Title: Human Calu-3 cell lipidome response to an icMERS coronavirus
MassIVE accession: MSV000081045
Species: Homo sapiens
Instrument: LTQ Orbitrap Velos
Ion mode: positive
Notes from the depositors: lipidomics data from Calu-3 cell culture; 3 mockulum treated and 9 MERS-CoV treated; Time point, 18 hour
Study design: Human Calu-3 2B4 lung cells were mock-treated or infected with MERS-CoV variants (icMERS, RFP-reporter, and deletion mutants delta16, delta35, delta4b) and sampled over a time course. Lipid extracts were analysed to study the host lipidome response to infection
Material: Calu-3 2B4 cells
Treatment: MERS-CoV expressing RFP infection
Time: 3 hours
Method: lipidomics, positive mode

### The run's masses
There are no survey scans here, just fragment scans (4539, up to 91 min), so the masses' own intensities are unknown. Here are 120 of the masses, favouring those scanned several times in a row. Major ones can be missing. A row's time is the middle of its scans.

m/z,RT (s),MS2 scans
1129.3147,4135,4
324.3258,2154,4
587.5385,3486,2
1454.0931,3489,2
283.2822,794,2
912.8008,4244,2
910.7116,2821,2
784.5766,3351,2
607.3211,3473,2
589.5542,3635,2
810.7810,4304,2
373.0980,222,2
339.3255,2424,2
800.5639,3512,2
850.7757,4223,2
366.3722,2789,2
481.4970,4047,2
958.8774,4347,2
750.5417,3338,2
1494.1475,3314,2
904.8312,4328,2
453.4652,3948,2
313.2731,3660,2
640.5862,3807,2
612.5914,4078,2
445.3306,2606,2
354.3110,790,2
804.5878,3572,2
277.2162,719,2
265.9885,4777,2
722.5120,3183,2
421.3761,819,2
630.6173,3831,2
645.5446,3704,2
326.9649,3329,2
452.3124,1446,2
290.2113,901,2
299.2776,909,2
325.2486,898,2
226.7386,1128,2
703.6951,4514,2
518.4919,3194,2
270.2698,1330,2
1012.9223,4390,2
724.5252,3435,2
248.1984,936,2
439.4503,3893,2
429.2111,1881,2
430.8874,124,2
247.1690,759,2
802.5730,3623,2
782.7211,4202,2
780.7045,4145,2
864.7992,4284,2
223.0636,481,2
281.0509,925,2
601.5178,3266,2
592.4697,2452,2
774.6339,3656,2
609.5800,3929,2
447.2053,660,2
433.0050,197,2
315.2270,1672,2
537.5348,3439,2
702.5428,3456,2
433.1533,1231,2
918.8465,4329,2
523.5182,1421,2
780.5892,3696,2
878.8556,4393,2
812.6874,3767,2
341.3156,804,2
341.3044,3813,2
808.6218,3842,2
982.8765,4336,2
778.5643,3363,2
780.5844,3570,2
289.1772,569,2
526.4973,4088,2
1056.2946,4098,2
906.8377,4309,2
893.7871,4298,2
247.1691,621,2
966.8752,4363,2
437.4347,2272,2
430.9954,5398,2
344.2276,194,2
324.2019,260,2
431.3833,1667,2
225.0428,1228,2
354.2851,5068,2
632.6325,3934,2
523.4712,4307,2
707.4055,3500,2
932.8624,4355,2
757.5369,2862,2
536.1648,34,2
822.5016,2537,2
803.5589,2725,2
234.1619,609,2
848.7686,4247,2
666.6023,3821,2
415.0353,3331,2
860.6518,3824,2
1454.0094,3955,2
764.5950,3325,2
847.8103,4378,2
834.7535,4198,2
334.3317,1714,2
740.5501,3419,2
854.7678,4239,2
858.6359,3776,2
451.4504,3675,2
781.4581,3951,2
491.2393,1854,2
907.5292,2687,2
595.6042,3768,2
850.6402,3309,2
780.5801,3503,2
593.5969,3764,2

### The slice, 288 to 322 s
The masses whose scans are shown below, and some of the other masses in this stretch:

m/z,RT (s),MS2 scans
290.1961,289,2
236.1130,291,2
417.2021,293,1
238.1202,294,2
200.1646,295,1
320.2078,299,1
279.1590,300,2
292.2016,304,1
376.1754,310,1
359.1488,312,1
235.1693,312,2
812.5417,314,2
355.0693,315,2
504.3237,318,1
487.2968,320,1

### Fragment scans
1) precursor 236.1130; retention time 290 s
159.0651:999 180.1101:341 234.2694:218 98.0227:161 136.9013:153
Ion formula probably C9H18NO6+.
Peaks:
  m/z 159.0651 C7H11O4+ (loss of C2H7NO2)
Structure candidates for C9H14O6 [M+NH4]+, most likely first:
  triacetin, CC(=O)OCC(COC(C)=O)OC(C)=O 0.41
  other 0.59

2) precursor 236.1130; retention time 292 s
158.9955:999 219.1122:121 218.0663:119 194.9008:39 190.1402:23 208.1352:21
Ion formula probably C9H18NO6+. This scan alone may not settle the call. Much of the strong signal is not assigned to this ion.

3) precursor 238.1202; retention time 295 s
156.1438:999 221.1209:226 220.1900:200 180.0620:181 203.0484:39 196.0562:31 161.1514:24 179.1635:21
Ion formula C11H21KNO2+; adduct and structure open. This ion alone may not settle the call. Much of the strong signal is not assigned to this ion.

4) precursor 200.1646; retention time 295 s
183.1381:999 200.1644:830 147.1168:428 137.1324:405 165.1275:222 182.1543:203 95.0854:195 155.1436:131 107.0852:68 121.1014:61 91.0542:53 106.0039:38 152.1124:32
Ion formula C11H22NO2+; adduct and structure open.
Peaks:
  m/z 91.0542 C7H7+
  m/z 95.0854 C7H11+
  m/z 107.0852 C8H11+
  m/z 121.1014 C9H13+
  m/z 137.1324 C10H17+ (loss of CH5NO2)
  m/z 147.1168 C11H15+ (loss of 2 H2O + NH3)
  m/z 155.1436 C10H19O+ (loss of CH3NO)
  m/z 165.1275 C11H17O+ (loss of H2O + NH3)
  m/z 182.1543 C11H20NO+ (loss of H2O)
  m/z 183.1381 C11H19O2+ (loss of NH3)
  m/z 200.1644 C11H22NO2+ precursor

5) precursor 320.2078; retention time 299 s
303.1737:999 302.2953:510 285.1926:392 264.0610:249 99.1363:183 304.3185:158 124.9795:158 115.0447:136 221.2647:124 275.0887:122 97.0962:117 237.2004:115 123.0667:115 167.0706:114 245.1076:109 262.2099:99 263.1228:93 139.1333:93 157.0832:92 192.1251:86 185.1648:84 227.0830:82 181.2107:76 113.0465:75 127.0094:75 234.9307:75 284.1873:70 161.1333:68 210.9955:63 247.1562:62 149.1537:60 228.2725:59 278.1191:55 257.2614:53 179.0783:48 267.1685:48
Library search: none. Formula: undetermined. Small ions: 123.0667 C5H7N4+.

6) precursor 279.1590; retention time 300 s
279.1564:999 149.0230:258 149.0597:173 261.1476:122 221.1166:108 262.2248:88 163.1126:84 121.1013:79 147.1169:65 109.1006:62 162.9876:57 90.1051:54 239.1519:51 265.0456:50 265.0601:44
Likely formula C16H22O4 ([M+H]+, ion C16H23O4+).
Peaks:
  m/z 109.1006 C8H13+
  m/z 121.1013 C9H13+
  m/z 147.1169 C11H15+
  m/z 149.0230 C8H5O3+
  m/z 149.0597 C9H9O2+
  m/z 163.1126 C11H15O+
  m/z 221.1166 C13H17O3+ (loss of C3H6O)
  m/z 261.1476 C16H21O3+ (loss of H2O)
  m/z 279.1564 C16H23O4+ precursor

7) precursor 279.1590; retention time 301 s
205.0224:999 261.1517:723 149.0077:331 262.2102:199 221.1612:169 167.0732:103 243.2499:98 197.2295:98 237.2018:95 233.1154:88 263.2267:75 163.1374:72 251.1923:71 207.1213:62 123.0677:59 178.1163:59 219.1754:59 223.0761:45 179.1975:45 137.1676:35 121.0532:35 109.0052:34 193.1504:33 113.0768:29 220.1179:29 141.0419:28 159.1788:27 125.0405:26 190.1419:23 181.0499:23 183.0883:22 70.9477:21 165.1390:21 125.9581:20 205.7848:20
Ion formula C16H23O4+; adduct and structure open. This scan alone may not settle the call. Much of the strong signal is not assigned to this ion.

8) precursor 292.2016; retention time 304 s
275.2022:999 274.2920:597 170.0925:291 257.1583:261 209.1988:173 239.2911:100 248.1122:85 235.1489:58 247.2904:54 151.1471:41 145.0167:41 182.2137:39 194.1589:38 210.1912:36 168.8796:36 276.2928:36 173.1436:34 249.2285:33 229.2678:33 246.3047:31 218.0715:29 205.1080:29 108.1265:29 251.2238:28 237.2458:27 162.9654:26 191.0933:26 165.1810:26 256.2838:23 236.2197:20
Ion formula C16H26N3O2+; adduct and structure open. This scan alone may not settle the call. Much of the strong signal is not assigned to this ion.

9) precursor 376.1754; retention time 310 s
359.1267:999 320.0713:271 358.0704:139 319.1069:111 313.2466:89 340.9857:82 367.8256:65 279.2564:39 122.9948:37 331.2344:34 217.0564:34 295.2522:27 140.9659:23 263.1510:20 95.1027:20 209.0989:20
Ion formula probably C20H26NO6+. This scan alone may not settle the call. Much of the strong signal is not assigned to this ion.

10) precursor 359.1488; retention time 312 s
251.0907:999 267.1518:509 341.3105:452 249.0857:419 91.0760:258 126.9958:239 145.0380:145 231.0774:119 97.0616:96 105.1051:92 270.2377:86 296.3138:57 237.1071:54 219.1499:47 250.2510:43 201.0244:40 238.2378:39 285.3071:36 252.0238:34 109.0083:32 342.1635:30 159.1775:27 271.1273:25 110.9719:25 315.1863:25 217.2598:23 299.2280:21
Ion formula C20H23O6+; adduct and structure open. This scan alone may not settle the call. Much of the strong signal is not assigned to this ion.

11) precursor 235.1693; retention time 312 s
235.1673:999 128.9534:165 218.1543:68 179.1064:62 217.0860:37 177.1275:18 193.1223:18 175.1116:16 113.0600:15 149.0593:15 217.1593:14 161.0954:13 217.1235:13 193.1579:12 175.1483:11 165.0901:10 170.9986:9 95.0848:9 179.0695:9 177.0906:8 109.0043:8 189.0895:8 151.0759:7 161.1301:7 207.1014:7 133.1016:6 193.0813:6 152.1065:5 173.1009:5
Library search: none. Formula: undetermined. Losses from the precursor: C3H6 to 193.1223, C4H8 to 179.1064. Small ions: 113.0600 C6H9O2+.

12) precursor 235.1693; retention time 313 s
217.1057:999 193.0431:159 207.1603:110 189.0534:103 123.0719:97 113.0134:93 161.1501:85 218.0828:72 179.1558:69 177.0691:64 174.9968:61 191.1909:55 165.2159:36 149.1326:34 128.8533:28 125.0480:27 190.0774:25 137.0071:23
Ion formula probably C15H23O2+. This scan alone may not settle the call. Much of the strong signal is not assigned to this ion.

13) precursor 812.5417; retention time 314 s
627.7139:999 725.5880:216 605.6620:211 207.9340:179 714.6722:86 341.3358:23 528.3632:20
Ion formula probably C44H79NO10P+. This scan alone may not settle the call. Much of the strong signal is not assigned to this ion.

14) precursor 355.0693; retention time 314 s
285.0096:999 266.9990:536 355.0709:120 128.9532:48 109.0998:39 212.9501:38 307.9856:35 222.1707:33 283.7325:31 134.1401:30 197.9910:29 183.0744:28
Reads as siloxane background ion.

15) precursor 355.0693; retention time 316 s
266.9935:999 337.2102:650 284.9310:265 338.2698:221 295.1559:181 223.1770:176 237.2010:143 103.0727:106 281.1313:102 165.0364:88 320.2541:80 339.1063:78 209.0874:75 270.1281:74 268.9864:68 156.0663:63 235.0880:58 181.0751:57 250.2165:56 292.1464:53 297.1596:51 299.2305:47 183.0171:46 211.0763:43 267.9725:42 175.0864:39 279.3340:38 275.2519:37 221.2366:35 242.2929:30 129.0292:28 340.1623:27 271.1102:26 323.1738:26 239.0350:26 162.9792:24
Reads as siloxane background ion. This scan alone may not settle the call.

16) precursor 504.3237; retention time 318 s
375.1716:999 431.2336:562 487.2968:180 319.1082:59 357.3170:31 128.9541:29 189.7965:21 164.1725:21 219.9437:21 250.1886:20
Ion formula probably C29H47NO4P+.
Peaks:
  m/z 319.1082 C17H20O4P+
  m/z 375.1716 C21H28O4P+
  m/z 431.2336 C25H36O4P+ (loss of C4H11N)
  m/z 487.2968 C29H44O4P+ (loss of NH3)
Structure candidates for C29H43O4P [M+NH4]+, most likely first:
  CC(C)(C)c1cc2c(c(C(C)(C)C)c1)OP(=O)(O)Oc1c(cc(C(C)(C)C)cc1C(C)(C)C)C2 0.47
  other 0.53

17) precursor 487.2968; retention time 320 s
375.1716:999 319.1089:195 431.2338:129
[M+H]+ of C29H43O4P; best candidate, uncertain: CC(C)(C)c1cc2c(c(C(C)(C)C)c1)OP(=O)(O)Oc1c(cc(C(C)(C)C)cc1C(C)(C)C)C2.
Peaks:
  m/z 319.1089 C17H20O4P+
  m/z 375.1716 C21H28O4P+
  m/z 431.2338 C25H36O4P+ (loss of C4H8)
Structure candidates for C29H43O4P [M+H]+, most likely first:
  CC(C)(C)c1cc2c(c(C(C)(C)C)c1)OP(=O)(O)Oc1c(cc(C(C)(C)C)cc1C(C)(C)C)C2 0.52
  CC(C)(C)c1ccc2c(C(C)(C)C)c1Cc1c(C(C)(C)C)ccc(c1C(C)(C)C)OP(=O)(O)O2 0.04
  COP1(=O)Oc2c(cc(C(C)(C)C)cc2C(C)(C)C)-c2cc(C(C)(C)C)cc(C(C)(C)C)c2O1 0.04
  CC(C)(C)c1cc2c(c(C(C)(C)C)c1)Cc1c(cc(C(C)(C)C)cc1C(C)(C)C)OP(=O)(O)O2 0.04
  other 0.36

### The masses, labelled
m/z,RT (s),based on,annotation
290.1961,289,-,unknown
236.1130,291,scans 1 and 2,tentatively C9H18NO6+
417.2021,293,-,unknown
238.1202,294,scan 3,probably C11H21KNO2+ (the spectrum may be mixed)
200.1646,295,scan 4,C11H22NO2+
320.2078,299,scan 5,unknown
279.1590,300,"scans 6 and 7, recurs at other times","probably C16H22O4 [M+H]+ (perhaps background, or a peak's tail)"
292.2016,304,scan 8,probably C16H26N3O2+ (the spectrum may be mixed)
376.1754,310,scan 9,tentatively C20H26NO6+ (the spectrum may be mixed)
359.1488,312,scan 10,probably C20H23O6+ (the spectrum may be mixed)
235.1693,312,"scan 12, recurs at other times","tentatively C15H23O2+ (the spectrum may be mixed) (perhaps background, or a peak's tail)"
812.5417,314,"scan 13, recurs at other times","tentatively C44H79NO10P+ (the spectrum may be mixed) (perhaps background, or a peak's tail)"
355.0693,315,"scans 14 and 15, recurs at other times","probably a siloxane background ion (perhaps background, or a peak's tail)"
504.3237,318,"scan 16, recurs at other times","tentatively C29H47NO4P+ (perhaps background, or a peak's tail)"
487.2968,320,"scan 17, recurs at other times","tentatively CC(C)(C)c1cc2c(c(C(C)(C)C)c1)OP(=O)(O)Oc1c(cc(C(C)(C)C)cc1C(C)(C)C)C2, C29H43O4P [M+H]+, usually a lab contaminant (perhaps background, or a peak's tail)"